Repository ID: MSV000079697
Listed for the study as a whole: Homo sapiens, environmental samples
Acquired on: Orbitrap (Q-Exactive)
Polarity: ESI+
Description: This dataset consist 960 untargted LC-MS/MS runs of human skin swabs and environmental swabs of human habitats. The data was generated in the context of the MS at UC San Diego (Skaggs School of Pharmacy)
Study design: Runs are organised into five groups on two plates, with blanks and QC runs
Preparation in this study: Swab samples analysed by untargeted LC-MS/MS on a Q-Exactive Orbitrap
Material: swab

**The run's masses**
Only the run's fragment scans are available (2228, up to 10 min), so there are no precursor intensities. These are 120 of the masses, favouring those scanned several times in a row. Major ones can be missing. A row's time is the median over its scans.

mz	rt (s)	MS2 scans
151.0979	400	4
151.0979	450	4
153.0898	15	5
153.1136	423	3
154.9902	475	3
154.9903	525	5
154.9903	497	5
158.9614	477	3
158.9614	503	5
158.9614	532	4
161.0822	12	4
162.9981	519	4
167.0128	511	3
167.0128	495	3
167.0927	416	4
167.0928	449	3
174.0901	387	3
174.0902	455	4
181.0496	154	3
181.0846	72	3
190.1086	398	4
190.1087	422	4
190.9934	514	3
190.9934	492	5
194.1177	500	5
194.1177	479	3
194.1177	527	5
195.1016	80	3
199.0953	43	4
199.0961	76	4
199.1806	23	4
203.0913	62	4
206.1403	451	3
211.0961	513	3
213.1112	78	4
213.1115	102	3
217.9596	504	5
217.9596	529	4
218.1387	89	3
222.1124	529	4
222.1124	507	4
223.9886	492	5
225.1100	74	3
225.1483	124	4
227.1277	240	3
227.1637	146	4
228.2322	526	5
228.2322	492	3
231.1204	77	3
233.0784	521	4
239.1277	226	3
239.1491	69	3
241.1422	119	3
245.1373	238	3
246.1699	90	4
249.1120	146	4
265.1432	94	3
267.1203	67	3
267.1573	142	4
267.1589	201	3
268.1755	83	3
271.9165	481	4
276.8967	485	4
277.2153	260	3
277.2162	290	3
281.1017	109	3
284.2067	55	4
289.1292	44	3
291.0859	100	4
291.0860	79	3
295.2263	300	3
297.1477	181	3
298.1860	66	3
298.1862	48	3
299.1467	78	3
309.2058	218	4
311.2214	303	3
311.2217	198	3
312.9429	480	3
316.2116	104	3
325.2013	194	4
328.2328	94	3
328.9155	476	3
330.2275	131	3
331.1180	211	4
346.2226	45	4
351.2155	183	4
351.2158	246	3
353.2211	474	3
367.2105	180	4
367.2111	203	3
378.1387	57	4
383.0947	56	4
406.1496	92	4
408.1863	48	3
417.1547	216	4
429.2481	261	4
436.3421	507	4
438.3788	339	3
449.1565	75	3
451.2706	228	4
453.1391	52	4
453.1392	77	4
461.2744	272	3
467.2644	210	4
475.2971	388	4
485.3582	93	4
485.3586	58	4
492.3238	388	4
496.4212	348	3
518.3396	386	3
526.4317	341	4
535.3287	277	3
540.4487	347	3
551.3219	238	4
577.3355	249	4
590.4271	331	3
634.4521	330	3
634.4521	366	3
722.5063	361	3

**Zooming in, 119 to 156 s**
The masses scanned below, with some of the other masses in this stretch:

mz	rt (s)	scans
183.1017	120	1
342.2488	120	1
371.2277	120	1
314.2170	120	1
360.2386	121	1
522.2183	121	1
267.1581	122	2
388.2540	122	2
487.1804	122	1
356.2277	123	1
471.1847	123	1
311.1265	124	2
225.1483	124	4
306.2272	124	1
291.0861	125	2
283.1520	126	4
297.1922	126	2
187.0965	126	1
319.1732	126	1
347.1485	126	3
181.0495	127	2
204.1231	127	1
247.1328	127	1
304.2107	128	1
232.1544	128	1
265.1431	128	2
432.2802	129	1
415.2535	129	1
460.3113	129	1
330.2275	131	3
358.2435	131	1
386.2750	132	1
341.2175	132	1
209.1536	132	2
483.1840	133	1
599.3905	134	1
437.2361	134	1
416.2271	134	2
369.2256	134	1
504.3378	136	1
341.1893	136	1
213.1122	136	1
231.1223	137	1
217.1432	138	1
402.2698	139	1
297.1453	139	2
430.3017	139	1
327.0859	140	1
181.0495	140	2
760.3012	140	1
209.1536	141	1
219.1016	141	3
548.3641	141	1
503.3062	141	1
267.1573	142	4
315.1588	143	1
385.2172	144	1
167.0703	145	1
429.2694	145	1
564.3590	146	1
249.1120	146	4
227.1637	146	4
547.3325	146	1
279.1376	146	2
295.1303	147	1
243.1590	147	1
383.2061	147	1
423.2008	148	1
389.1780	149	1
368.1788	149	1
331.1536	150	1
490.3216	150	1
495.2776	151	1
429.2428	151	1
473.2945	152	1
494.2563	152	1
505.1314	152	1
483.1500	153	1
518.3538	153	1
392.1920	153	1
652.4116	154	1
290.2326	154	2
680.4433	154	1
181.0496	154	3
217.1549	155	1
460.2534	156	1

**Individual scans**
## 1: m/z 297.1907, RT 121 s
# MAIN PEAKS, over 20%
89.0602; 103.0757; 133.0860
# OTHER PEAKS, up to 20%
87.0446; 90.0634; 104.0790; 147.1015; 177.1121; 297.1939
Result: [M+H]+ of C13H28O7, probably hexaethylene glycol monomethyl ether, COCCOCCOCCOCCOCCOCCO. Class: Organooxygen compounds.
Peak assignments: 297.1939 C13H29O7+ (precursor); 177.1121 C8H17O4+ (loss of C5H12O3); 147.1015 C7H15O3+ (*CCOCCOCCOC); 133.0860 C6H13O3+ (loss of C7H16O4); 103.0757 C5H11O2+ (*CCOCCOC); 89.0602 C4H9O2+; 87.0446 C4H7O2+
Chance of each structure for C13H28O7 [M+H]+: hexaethylene glycol monomethyl ether, COCCOCCOCCOCCOCCOCCO (0.76); something else (0.24)

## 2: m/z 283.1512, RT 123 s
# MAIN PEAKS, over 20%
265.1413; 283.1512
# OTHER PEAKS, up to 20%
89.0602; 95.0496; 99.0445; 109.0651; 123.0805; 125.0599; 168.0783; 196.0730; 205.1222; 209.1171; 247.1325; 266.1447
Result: C13H24NaO5+; most likely C13H24O5 as [M+Na]+. No structure assigned.
Peak assignments: 283.1512 C13H24NaO5+ (precursor); 265.1413 C13H22NaO4+ (loss of H2O); 209.1171 C12H17O3+; 205.1222 C13H17O2+; 125.0599 C7H9O2+; 109.0651 C7H9O+; 99.0445 C5H7O2+ (loss of C8H17NaO3); 95.0496 C6H7O+; 89.0602 C4H9O2+ (loss of C9H15NaO3)

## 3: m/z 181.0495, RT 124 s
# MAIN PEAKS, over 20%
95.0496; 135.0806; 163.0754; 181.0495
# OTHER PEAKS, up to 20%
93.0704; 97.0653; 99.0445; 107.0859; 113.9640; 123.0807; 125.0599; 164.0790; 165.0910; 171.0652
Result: Ion formula C9H9O4+; adduct and structure open.

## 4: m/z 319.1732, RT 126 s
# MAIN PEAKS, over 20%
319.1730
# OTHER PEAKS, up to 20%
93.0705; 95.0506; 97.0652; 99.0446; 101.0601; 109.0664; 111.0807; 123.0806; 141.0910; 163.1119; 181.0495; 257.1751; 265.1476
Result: Appears at about the same time as scan 1, and the two masses fit one molecule, C13H28O7, as [M+H]+ there and [M+Na]+ here. So this ion is probably C13H28NaO7+.

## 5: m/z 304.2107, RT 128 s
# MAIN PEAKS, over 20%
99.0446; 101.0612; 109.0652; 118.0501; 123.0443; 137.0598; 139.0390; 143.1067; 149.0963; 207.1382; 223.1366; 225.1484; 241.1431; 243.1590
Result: Tentative composition C15H30NO5+. A better scan would help confirm this.
Peak assignments: 243.1590 C13H23O4+ (loss of C2H7NO); 241.1431 C13H21O4+; 225.1484 C13H21O3+; 207.1382 C13H19O2+; 143.1067 C8H15O2+ (loss of C7H15NO3); 139.0390 C7H7O3+; 137.0598 C8H9O2+; 123.0443 C7H7O2+; 109.0652 C7H9O+; 99.0446 C5H7O2+

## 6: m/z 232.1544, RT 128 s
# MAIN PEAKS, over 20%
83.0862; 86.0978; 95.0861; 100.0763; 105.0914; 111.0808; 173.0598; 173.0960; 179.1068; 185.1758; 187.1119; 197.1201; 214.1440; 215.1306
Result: Ion formula C11H22NO4+; adduct and structure open. Some main peaks are unassigned, so the spectrum may be mixed.

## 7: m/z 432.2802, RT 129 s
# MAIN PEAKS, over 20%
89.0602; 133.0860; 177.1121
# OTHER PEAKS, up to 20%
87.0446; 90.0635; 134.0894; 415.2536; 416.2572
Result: [M+NH4]+ of C18H38O10, probably Nonaethylene glycol, OCCOCCOCCOCCOCCOCCOCCOCCOCCO. Class: Organooxygen compounds.
Peak assignments: 415.2536 C18H39O10+ (loss of NH3); 177.1121 C8H17O4+ (*CCOCCOCCOCCO); 133.0860 C6H13O3+ (*CCOCCOCCO); 89.0602 C4H9O2+ (*CCOCCO); 87.0446 C4H7O2+
Chance of each structure for C18H38O10 [M+NH4]+: Nonaethylene glycol, OCCOCCOCCOCCOCCOCCOCCOCCOCCO (0.88); something else (0.12)

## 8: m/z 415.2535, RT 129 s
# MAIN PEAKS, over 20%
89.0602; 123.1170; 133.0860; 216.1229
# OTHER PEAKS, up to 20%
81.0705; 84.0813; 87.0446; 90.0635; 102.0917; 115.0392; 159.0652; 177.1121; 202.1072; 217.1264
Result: Elutes with scan 7, and the two masses fit one molecule, C18H38O10, as [M+NH4]+ there and [M+H]+ here. [M+H]+ of C18H38O10, probably Nonaethylene glycol, OCCOCCOCCOCCOCCOCCOCCOCCOCCO. Class: Organooxygen compounds.
Peak assignments: 177.1121 C8H17O4+ (*CCOCCOCCOCCO); 159.0652 C7H11O4+; 133.0860 C6H13O3+ (*CCOCCOCCO); 123.1170 C9H15+; 115.0392 C5H7O3+; 89.0602 C4H9O2+ (*CCOCCO); 87.0446 C4H7O2+; 81.0705 C6H9+
Chance of each structure for C18H38O10 [M+H]+: Nonaethylene glycol, OCCOCCOCCOCCOCCOCCOCCOCCOCCO (0.86); something else (0.14)

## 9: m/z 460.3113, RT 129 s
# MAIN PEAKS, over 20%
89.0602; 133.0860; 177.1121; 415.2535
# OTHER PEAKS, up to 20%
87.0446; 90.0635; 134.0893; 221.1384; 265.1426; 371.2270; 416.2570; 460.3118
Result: Tentatively PEG-10EO, CCOCCOCCOCCOCCOCCOCCOCCOCCOCCO (C20H42O10, [M+NH4]+). Class: Organooxygen compounds.
Peak assignments: 460.3118 C20H46NO10+ (precursor); 415.2535 C18H39O10+ (loss of C2H7N); 371.2270 C16H35O9+ (loss of C4H11NO); 221.1384 C10H21O5+; 177.1121 C8H17O4+; 133.0860 C6H13O3+; 89.0602 C4H9O2+; 87.0446 C4H7O2+
Chance of each structure for C20H42O10 [M+NH4]+: PEG-10EO, CCOCCOCCOCCOCCOCCOCCOCCOCCOCCO (0.55); something else (0.45)

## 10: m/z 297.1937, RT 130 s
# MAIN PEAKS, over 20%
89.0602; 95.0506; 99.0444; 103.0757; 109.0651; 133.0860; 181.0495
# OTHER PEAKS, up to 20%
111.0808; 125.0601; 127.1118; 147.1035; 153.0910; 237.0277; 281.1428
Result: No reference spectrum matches. No confident formula. By mass alone: 133.0860 C6H13O3+, 127.1118 C8H15O+, 111.0808 C7H11O+, 109.0651 C7H9O+, 103.0757 C5H11O2+, 89.0602 C4H9O2+.

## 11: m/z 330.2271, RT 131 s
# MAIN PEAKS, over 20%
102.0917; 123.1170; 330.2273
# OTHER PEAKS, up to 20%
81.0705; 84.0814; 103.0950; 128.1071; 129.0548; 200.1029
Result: C17H32NO5+; most likely C17H31NO5 as [M+H]+. No structure assigned. Class: Fatty Acyls.
Peak assignments: 330.2273 C17H32NO5+ (precursor); 129.0548 C6H9O3+; 128.1071 C7H14NO+; 123.1170 C9H15+; 102.0917 C5H12NO+; 84.0814 C5H10N+; 81.0705 C6H9+
Chance of each structure for C17H31NO5 [M+H]+: CCOC(=O)CCC(=O)OC1CC(C)(C)N(CCO)C(C)(C)C1 (in silico) (0.20); CCOC(=O)CCC(=O)OC(C)N1C(C)(C)CC(O)CC1(C)C (0.03); something else (0.77)

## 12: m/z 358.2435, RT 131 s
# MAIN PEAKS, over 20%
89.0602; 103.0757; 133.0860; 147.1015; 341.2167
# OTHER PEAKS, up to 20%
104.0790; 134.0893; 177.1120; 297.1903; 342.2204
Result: [M+NH4]+ of C15H32O8, probably COCCOCCOCCOCCOCCOCCOCCO. Class: Organooxygen compounds.
Peak assignments: 341.2167 C15H33O8+ (loss of NH3); 297.1903 C13H29O7+ (loss of C2H7NO); 177.1120 C8H17O4+; 147.1015 C7H15O3+ (*CCOCCOCCOC); 133.0860 C6H13O3+; 103.0757 C5H11O2+ (*CCOCCOC); 89.0602 C4H9O2+
Chance of each structure for C15H32O8 [M+NH4]+: COCCOCCOCCOCCOCCOCCOCCO (0.76); something else (0.24)

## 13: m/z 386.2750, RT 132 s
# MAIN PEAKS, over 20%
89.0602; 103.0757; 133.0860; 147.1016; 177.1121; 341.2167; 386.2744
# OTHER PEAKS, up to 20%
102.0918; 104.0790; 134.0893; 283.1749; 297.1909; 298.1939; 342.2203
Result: Tentative composition C17H40NO8+.
Peak assignments: 386.2744 C17H40NO8+ (precursor); 341.2167 C15H33O8+ (loss of C2H7N); 297.1909 C13H29O7+ (loss of C4H11NO); 283.1749 C12H27O7+ (loss of C5H13NO); 177.1121 C8H17O4+; 147.1016 C7H15O3+; 133.0860 C6H13O3+; 103.0757 C5H11O2+; 89.0602 C4H9O2+

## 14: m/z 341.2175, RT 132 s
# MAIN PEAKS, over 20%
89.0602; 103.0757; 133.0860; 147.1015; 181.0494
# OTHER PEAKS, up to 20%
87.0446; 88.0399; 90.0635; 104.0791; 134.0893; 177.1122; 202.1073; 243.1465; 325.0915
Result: Comes out with scan 12, and the two masses fit one molecule, C15H32O8, as [M+NH4]+ there and [M+H]+ here. Tentatively COCCOCCOCCOCCOCCOCCOCCO (C15H32O8, [M+H]+). Class: Organooxygen compounds. A better scan would help confirm this.
Peak assignments: 177.1122 C8H17O4+ (loss of C7H16O4); 147.1015 C7H15O3+ (loss of C8H18O5); 133.0860 C6H13O3+; 103.0757 C5H11O2+; 89.0602 C4H9O2+; 87.0446 C4H7O2+
Chance of each structure for C15H32O8 [M+H]+: COCCOCCOCCOCCOCCOCCOCCO (0.61); something else (0.39)

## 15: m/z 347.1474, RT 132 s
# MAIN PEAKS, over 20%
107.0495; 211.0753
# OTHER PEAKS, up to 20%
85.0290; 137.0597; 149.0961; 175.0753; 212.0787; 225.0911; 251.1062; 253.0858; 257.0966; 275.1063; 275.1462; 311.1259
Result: Tentatively Oc1ccc2cc1-c1cc(ccc1O)CC(O)C(O)CC(O)C(O)C2 or a related isomer (C19H22O6, [M+H]+).
Peak assignments: 275.1063 C19H15O2+; 257.0966 C19H13O+; 253.0858 C16H13O3+; 251.1062 C17H15O2+; 225.0911 C15H13O2+ (loss of C4H10O4); 211.0753 C14H11O2+ (loss of C5H12O4); 175.0753 C11H11O2+ (loss of C8H12O4); 137.0597 C8H9O2+; 107.0495 C7H7O+; 85.0290 C4H5O2+
Chance of each structure for C19H22O6 [M+H]+: Oc1ccc2cc1-c1cc(ccc1O)CC(O)C(O)CC(O)C(O)C2 (0.35); Oc1ccc2cc1-c1cc(ccc1O)CC(O)C(O)C(O)CC(O)C2 (0.10); something else (0.55)

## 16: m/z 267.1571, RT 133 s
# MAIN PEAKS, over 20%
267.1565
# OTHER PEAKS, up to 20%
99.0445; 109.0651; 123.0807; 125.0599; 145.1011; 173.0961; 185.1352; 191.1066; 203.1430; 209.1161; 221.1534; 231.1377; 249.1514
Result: Tentative composition C13H24NaO4+. This spectrum alone may not be enough to confirm it.
Peak assignments: 267.1565 C13H24NaO4+ (precursor); 209.1161 C10H18NaO3+ (loss of C3H6O); 145.1011 C11H13+; 125.0599 C7H9O2+; 109.0651 C7H9O+; 99.0445 C5H7O2+ (loss of C8H17NaO2)
Chance of each structure for C13H24O4 [M+Na]+: Brassylic acid, O=C(O)CCCCCCCCCCCC(=O)O (0.23); CC(C)C(O)C1(C)CCC(C(=O)O)C(C)(C)O1 (0.03); something else (0.74)

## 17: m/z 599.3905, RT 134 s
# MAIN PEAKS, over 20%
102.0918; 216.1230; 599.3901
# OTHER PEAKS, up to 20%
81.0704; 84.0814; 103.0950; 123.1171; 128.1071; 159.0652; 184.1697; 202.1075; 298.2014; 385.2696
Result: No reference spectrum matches. Formula candidates: C31H55N2O9+, score 0.45. By mass alone: 128.1071 C7H14NO+, 123.1171 C9H15+, 102.0918 C5H12NO+, 84.0814 C5H10N+, 81.0704 C6H9+.

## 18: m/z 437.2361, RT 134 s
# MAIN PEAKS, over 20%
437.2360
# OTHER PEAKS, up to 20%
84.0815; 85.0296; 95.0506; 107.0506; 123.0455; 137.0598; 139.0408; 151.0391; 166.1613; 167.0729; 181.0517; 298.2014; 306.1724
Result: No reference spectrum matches. No confident formula. By mass alone: 84.0815 C5H10N+.

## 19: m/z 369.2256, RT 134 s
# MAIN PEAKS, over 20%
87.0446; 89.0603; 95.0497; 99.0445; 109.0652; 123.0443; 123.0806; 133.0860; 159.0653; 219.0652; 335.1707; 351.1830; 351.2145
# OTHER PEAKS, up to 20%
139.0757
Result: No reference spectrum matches. Formula candidates: C20H33O6+, score 0.62. If C20H33O6+: assigned product ions: 159.0653 C7H11O4+, 139.0757 C8H11O2+, 133.0860 C6H13O3+, 123.0443 C7H7O2+, 109.0652 C7H9O+, 99.0445 C5H7O2+, 95.0497 C6H7O+, 89.0603 C4H9O2+, 87.0446 C4H7O2+. Neutral losses: H2O to 351.2145.

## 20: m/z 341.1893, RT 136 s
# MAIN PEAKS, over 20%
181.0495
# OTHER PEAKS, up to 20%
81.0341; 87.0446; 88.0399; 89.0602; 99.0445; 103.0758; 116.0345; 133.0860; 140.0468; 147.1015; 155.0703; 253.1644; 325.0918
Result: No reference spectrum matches. No confident formula. By mass alone: 155.0703 C8H11O3+, 133.0860 C6H13O3+, 116.0345 C4H6NO3+, 103.0758 C5H11O2+, 89.0602 C4H9O2+, 88.0399 C3H6NO2+, 81.0341 C5H5O+.

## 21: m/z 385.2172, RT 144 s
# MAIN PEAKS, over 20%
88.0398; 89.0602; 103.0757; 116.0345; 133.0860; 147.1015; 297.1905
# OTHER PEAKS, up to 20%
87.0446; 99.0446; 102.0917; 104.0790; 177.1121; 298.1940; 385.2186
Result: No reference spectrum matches. Formula candidates: C15H33N2O9+, score 0.09. By mass alone: 133.0860 C6H13O3+, 116.0345 C4H6NO3+, 103.0757 C5H11O2+, 102.0917 C5H12NO+, 99.0446 C5H7O2+, 89.0602 C4H9O2+, 88.0398 C3H6NO2+, 87.0446 C4H7O2+.

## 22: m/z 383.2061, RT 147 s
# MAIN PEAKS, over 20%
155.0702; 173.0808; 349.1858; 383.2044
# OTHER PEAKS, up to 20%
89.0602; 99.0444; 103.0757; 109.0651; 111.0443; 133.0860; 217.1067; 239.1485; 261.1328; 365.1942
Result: Tentative composition C18H32NaO7+. A better scan would help confirm this.
Peak assignments: 383.2044 C18H32NaO7+ (precursor); 365.1942 C18H30NaO6+ (loss of H2O); 261.1328 C12H21O6+ (loss of C6H11NaO); 239.1485 C10H23O6+ (loss of C8H9NaO); 217.1067 C10H17O5+ (loss of C8H15NaO2); 173.0808 C8H13O4+; 155.0702 C8H11O3+; 133.0860 C6H13O3+; 111.0443 C6H7O2+; 109.0651 C7H9O+; 103.0757 C5H11O2+; 99.0444 C5H7O2+; 89.0602 C4H9O2+

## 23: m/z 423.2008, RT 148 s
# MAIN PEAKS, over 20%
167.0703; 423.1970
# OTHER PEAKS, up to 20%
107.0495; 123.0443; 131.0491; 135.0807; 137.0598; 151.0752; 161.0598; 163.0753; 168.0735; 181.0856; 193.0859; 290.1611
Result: Tentatively 5,5'-Dimethoxysecoisolariciresinol, COc1cc(CC(CO)C(CO)Cc2cc(OC)c(O)c(OC)c2)cc(OC)c1O (C22H30O8, [M+H]+). Class: Dibenzylbutane lignans.
Peak assignments: 423.1970 C22H31O8+ (precursor); 193.0859 C11H13O3+; 181.0856 C10H13O3+; 167.0703 C9H11O3+; 163.0753 C10H11O2+; 161.0598 C10H9O2+; 151.0752 C9H11O2+; 137.0598 C8H9O2+; 131.0491 C9H7O+; 123.0443 C7H7O2+; 107.0495 C7H7O+
Chance of each structure for C22H30O8 [M+H]+: 5,5'-Dimethoxysecoisolariciresinol, COc1cc(CC(CO)C(CO)Cc2cc(OC)c(O)c(OC)c2)cc(OC)c1O (0.53); COc1cc(CC(O)C(O)CC(O)CCc2cc(OC)c(O)c(OC)c2)ccc1O (0.04); something else (0.43)

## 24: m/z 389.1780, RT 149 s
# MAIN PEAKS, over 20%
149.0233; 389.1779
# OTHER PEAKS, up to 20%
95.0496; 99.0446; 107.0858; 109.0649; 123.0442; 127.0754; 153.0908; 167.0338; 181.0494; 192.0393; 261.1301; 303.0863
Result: Tentative composition C16H30NaO9+. Another ion of the same compound would help confirm this.
Peak assignments: 389.1779 C16H30NaO9+ (precursor); 261.1301 C10H22NaO6+ (loss of C6H8O3); 181.0494 C9H9O4+; 167.0338 C8H7O4+; 153.0908 C9H13O2+; 149.0233 C8H5O3+; 127.0754 C7H11O2+; 123.0442 C7H7O2+; 109.0649 C7H9O+; 107.0858 C8H11+; 99.0446 C5H7O2+; 95.0496 C6H7O+

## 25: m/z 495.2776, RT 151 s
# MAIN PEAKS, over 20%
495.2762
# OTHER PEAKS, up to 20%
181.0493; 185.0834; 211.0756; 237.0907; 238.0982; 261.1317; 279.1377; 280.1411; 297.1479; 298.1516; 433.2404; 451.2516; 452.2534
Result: Ion formula C21H44NaO11+; adduct and structure open. Another ion of the same compound would help confirm this.

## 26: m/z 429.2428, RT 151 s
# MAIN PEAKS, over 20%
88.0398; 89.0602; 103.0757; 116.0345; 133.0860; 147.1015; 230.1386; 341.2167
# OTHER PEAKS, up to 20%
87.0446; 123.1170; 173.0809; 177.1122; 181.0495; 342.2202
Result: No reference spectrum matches. Formula candidates: C17H37N2O10+, score 0.49; C21H37N2O5S+, score 0.15. By mass alone: 133.0860 C6H13O3+, 123.1170 C9H15+, 116.0345 C4H6NO3+, 103.0757 C5H11O2+, 89.0602 C4H9O2+, 88.0398 C3H6NO2+, 87.0446 C4H7O2+.

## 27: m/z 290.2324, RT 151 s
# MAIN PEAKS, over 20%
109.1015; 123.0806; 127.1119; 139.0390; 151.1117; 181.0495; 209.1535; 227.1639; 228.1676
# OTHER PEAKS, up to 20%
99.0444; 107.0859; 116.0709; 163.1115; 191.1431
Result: C15H32NO4+; most likely C15H28O4 as [M+NH4]+. No structure assigned.
Peak assignments: 227.1639 C13H23O3+; 209.1535 C13H21O2+; 191.1431 C13H19O+; 151.1117 C10H15O+; 127.1119 C8H15O+ (loss of C7H17NO3); 109.1015 C8H13+; 107.0859 C8H11+; 99.0444 C5H7O2+

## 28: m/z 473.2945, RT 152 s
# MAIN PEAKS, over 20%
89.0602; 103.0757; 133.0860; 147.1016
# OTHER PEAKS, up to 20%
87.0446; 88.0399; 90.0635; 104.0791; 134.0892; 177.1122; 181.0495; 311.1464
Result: Tentatively COCCOCCOCCOCCOCCOCCOCCOCCOCCOCCO (C21H44O11, [M+H]+). Class: Organooxygen compounds.
Peak assignments: 181.0495 C9H9O4+; 177.1122 C8H17O4+; 147.1016 C7H15O3+; 133.0860 C6H13O3+; 103.0757 C5H11O2+; 89.0602 C4H9O2+; 87.0446 C4H7O2+
Chance of each structure for C21H44O11 [M+H]+: COCCOCCOCCOCCOCCOCCOCCOCCOCCOCCO (0.60); something else (0.40)

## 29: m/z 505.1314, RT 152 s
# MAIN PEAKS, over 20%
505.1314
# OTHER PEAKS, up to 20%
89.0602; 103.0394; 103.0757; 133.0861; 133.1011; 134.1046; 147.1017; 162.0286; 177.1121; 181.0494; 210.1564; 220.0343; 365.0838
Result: C22H26NaO12+; most likely C22H26O12 as [M+Na]+. No structure assigned. Class: Tannins.
Peak assignments: 505.1314 C22H26NaO12+ (precursor); 365.0838 C15H18NaO9+ (loss of C7H8O3); 220.0343 C9H9NaO5+•; 181.0494 C9H9O4+; 177.1121 C8H17O4+; 162.0286 C7H7NaO3+•; 147.1017 C7H15O3+; 133.1011 C10H13+; 133.0861 C6H13O3+; 103.0757 C5H11O2+; 103.0394 C4H7O3+; 89.0602 C4H9O2+
Chance of each structure for C22H26O12 [M+Na]+: 4-Hydroxy-2-methoxyphenol 1-O-(6-O-syringoyl)glucoside, COc1cc(O)ccc1OC1OC(COC(=O)c2cc(OC)c(O)c(OC)c2)C(O)C(O)C1O (0.07); COc1cc(OC2OC(COC(=O)c3cc(OC)c(O)c(OC)c3)C(O)C(O)C2O)ccc1O (0.06); something else (0.87)

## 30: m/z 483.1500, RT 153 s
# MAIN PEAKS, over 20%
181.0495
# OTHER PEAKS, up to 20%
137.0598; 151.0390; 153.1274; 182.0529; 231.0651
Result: Comes out with scan 29, and the two masses fit one molecule, C22H26O12, as [M+Na]+ there and [M+H]+ here. The ion is then C22H27O12+.
Peak assignments: 231.0651 C13H11O4+; 181.0495 C9H9O4+; 153.1274 C10H17O+; 151.0390 C8H7O3+; 137.0598 C8H9O2+
Chance of each structure for C22H26O12 [M+H]+: COc1cc(OC2OC(COC(=O)c3cc(OC)c(O)c(OC)c3)C(O)C(O)C2O)ccc1O (0.13); 4-Hydroxy-2-methoxyphenol 1-O-(6-O-syringoyl)glucoside, COc1cc(O)ccc1OC1OC(COC(=O)c2cc(OC)c(O)c(OC)c2)C(O)C(O)C1O (0.07); something else (0.80)

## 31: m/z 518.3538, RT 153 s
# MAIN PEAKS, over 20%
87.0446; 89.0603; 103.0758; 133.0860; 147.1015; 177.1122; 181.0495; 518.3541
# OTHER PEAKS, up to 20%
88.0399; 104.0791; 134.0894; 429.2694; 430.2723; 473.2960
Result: C23H52NO11+; most likely C23H48O11 as [M+NH4]+. No structure assigned. A better scan would help confirm this.
Peak assignments: 518.3541 C23H52NO11+ (precursor); 473.2960 C21H45O11+ (loss of C2H7N); 429.2694 C19H41O10+ (loss of C4H11NO); 181.0495 C9H9O4+; 177.1122 C8H17O4+; 147.1015 C7H15O3+; 133.0860 C6H13O3+; 103.0758 C5H11O2+; 89.0603 C4H9O2+; 87.0446 C4H7O2+

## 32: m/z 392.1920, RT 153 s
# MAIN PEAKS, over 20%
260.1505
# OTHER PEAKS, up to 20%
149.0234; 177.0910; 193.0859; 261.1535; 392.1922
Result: Probably not a sample metabolite as such: magnesium adduct ion, MgC16H33N2O5Cl+.

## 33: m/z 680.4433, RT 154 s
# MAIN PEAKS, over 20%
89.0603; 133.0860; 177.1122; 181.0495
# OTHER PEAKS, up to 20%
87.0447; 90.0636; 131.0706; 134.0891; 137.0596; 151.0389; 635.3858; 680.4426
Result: Tentatively OCCOCCOCCOCCOCCOCCOCCCCOCCOCCOCCOCCOCCOCCOCCO or a related isomer (C30H62O15, [M+NH4]+). Class: Organooxygen compounds.
Peak assignments: 680.4426 C30H66NO15+ (precursor); 635.3858 C28H59O15+ (loss of C2H7N); 181.0495 C9H9O4+; 177.1122 C8H17O4+; 151.0389 C8H7O3+; 137.0596 C8H9O2+; 133.0860 C6H13O3+; 131.0706 C6H11O3+; 89.0603 C4H9O2+; 87.0447 C4H7O2+

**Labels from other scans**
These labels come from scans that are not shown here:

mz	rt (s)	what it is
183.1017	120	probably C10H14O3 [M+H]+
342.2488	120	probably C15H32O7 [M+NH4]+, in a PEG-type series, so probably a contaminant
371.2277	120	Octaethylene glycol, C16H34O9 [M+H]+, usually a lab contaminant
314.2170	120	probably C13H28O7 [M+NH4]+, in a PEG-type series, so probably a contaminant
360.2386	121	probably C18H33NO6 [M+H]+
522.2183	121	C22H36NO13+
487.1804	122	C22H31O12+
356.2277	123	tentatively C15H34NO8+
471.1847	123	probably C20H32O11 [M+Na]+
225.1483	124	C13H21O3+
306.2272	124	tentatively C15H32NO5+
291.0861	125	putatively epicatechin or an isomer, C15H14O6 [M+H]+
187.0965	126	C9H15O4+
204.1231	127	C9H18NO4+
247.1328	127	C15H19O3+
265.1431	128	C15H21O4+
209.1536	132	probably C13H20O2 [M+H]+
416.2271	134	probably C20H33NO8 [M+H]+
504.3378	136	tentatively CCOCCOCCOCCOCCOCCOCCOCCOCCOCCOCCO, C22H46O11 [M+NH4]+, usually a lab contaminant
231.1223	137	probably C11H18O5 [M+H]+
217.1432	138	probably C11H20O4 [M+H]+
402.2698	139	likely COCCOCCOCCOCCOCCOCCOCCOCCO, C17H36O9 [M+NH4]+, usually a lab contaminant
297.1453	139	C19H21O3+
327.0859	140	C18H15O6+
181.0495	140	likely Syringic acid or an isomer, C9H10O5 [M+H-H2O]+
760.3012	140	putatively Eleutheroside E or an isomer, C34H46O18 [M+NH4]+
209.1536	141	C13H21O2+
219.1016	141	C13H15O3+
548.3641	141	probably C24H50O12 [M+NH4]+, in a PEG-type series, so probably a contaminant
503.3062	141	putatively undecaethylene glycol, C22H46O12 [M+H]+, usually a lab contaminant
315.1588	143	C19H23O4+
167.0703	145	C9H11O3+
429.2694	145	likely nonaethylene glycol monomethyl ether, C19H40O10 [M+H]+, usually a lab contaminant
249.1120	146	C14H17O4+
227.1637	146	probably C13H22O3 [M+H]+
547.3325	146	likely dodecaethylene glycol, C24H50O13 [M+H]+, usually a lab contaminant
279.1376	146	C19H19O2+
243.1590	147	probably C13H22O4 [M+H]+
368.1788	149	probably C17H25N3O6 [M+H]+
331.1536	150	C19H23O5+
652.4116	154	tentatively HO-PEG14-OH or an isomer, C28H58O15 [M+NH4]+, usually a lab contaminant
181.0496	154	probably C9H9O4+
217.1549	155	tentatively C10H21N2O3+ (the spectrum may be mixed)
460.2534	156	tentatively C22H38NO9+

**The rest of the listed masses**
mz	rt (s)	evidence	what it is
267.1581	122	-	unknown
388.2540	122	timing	probably [M+NH4]+ of the molecule that gives 371.2277 (Octaethylene glycol), usually a lab contaminant
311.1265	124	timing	probably [M+H-2H2O]+ of the molecule that gives 347.1485 (tentatively Oc1ccc2cc1-c1cc(ccc1O)CC(O)C(O)CC(O)C(O)C2 or an isomer)
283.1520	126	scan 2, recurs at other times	probably C13H24O5 [M+Na]+ (perhaps background, or a peak's tail)
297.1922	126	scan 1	likely hexaethylene glycol monomethyl ether, C13H28O7 [M+H]+, usually a lab contaminant
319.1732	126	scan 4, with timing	probably [M+Na]+ of the molecule that gives 297.1922 (likely hexaethylene glycol monomethyl ether), usually a lab contaminant
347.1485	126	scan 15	tentatively Oc1ccc2cc1-c1cc(ccc1O)CC(O)C(O)CC(O)C(O)C2 or an isomer, C19H22O6 [M+H]+
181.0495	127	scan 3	probably C9H9O4+
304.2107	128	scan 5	tentatively C15H30NO5+
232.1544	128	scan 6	probably C11H22NO4+ (the spectrum may be mixed)
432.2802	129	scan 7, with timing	probably [M+NH4]+ of the molecule that gives 415.2535 (likely Nonaethylene glycol), usually a lab contaminant
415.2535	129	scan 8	likely Nonaethylene glycol, C18H38O10 [M+H]+, usually a lab contaminant
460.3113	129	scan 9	tentatively PEG-10EO, C20H42O10 [M+NH4]+, usually a lab contaminant
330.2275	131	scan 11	probably C17H31NO5 [M+H]+
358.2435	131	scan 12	likely COCCOCCOCCOCCOCCOCCOCCO, C15H32O8 [M+NH4]+, usually a lab contaminant
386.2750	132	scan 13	tentatively C17H40NO8+, in a PEG-type series, so probably a contaminant
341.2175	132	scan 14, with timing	probably [M+H]+ of the molecule that gives 358.2435 (likely COCCOCCOCCOCCOCCOCCOCCO), usually a lab contaminant
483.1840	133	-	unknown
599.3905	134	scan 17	unknown
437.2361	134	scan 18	unknown
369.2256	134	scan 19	unknown
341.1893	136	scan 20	unknown
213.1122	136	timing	probably [M+H-H2O]+ of the molecule that gives 231.1223 (C11H18O5)
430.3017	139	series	likely a PEG-type polymer or detergent, in a series with steps of C2H4O
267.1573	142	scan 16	tentatively C13H24NaO4+
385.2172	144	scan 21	unknown
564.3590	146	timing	probably [M+NH4]+ of the molecule that gives 547.3325 (likely dodecaethylene glycol), usually a lab contaminant
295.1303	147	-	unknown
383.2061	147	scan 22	tentatively C18H32NaO7+
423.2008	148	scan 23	tentatively 5,5'-Dimethoxysecoisolariciresinol, C22H30O8 [M+H]+
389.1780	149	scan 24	tentatively C16H30NaO9+
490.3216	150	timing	probably [M+NH4]+ of the molecule that gives 473.2945 (tentatively COCCOCCOCCOCCOCCOCCOCCOCCOCCOCCO), usually a lab contaminant
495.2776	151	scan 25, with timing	probably [M+Na]+ of the molecule that gives 473.2945 (tentatively COCCOCCOCCOCCOCCOCCOCCOCCOCCOCCO), usually a lab contaminant
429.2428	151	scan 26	unknown
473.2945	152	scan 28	tentatively COCCOCCOCCOCCOCCOCCOCCOCCOCCOCCO, C21H44O11 [M+H]+, usually a lab contaminant
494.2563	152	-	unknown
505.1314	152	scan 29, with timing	probably [M+Na]+ of the molecule that gives 483.1500 (C22H26O12)
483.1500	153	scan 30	probably C22H26O12 [M+H]+
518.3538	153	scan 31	probably C23H48O11 [M+NH4]+, in a PEG-type series, so probably a contaminant
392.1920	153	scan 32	probably a magnesium adduct ion
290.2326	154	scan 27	probably C15H28O4 [M+NH4]+
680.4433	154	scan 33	tentatively OCCOCCOCCOCCOCCOCCOCCCCOCCOCCOCCOCCOCCOCCOCCO or an isomer, C30H62O15 [M+NH4]+, usually a lab contaminant

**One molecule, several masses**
- At 120 s, 2 masses probably come from one molecule, Octaethylene glycol (C16H34O9), usually a lab contaminant: 371.2277 [M+H]+ and 388.2540 [M+NH4]+.
- At 126 s, 2 masses probably come from one molecule, likely hexaethylene glycol monomethyl ether (C13H28O7), usually a lab contaminant: 297.1922 [M+H]+ and 319.1732 [M+Na]+.
- At 126 s, 2 masses probably come from one molecule, tentatively Oc1ccc2cc1-c1cc(ccc1O)CC(O)C(O)CC(O)C(O)C2 or an isomer (C19H22O6): 347.1485 [M+H]+ and 311.1265 [M+H-2H2O]+.
- At 129 s, 2 masses probably come from one molecule, likely Nonaethylene glycol (C18H38O10), usually a lab contaminant: 415.2535 [M+H]+ and 432.2802 [M+NH4]+.
- At 131 s, 2 masses probably come from one molecule, likely COCCOCCOCCOCCOCCOCCOCCO (C15H32O8), usually a lab contaminant: 358.2435 [M+NH4]+ and 341.2175 [M+H]+.
- At 137 s, 2 masses probably come from one molecule, C11H18O5: 231.1223 [M+H]+ and 213.1122 [M+H-H2O]+.
- At 146 s, 2 masses probably come from one molecule, likely dodecaethylene glycol (C24H50O13), usually a lab contaminant: 547.3325 [M+H]+ and 564.3590 [M+NH4]+.
- At 152 s, 3 masses probably come from one molecule, tentatively COCCOCCOCCOCCOCCOCCOCCOCCOCCOCCO (C21H44O11), usually a lab contaminant: 473.2945 [M+H]+, 495.2776 [M+Na]+ and 490.3216 [M+NH4]+.
- At 153 s, 2 masses probably come from one molecule, C22H26O12: 483.1500 [M+H]+ and 505.1314 [M+Na]+.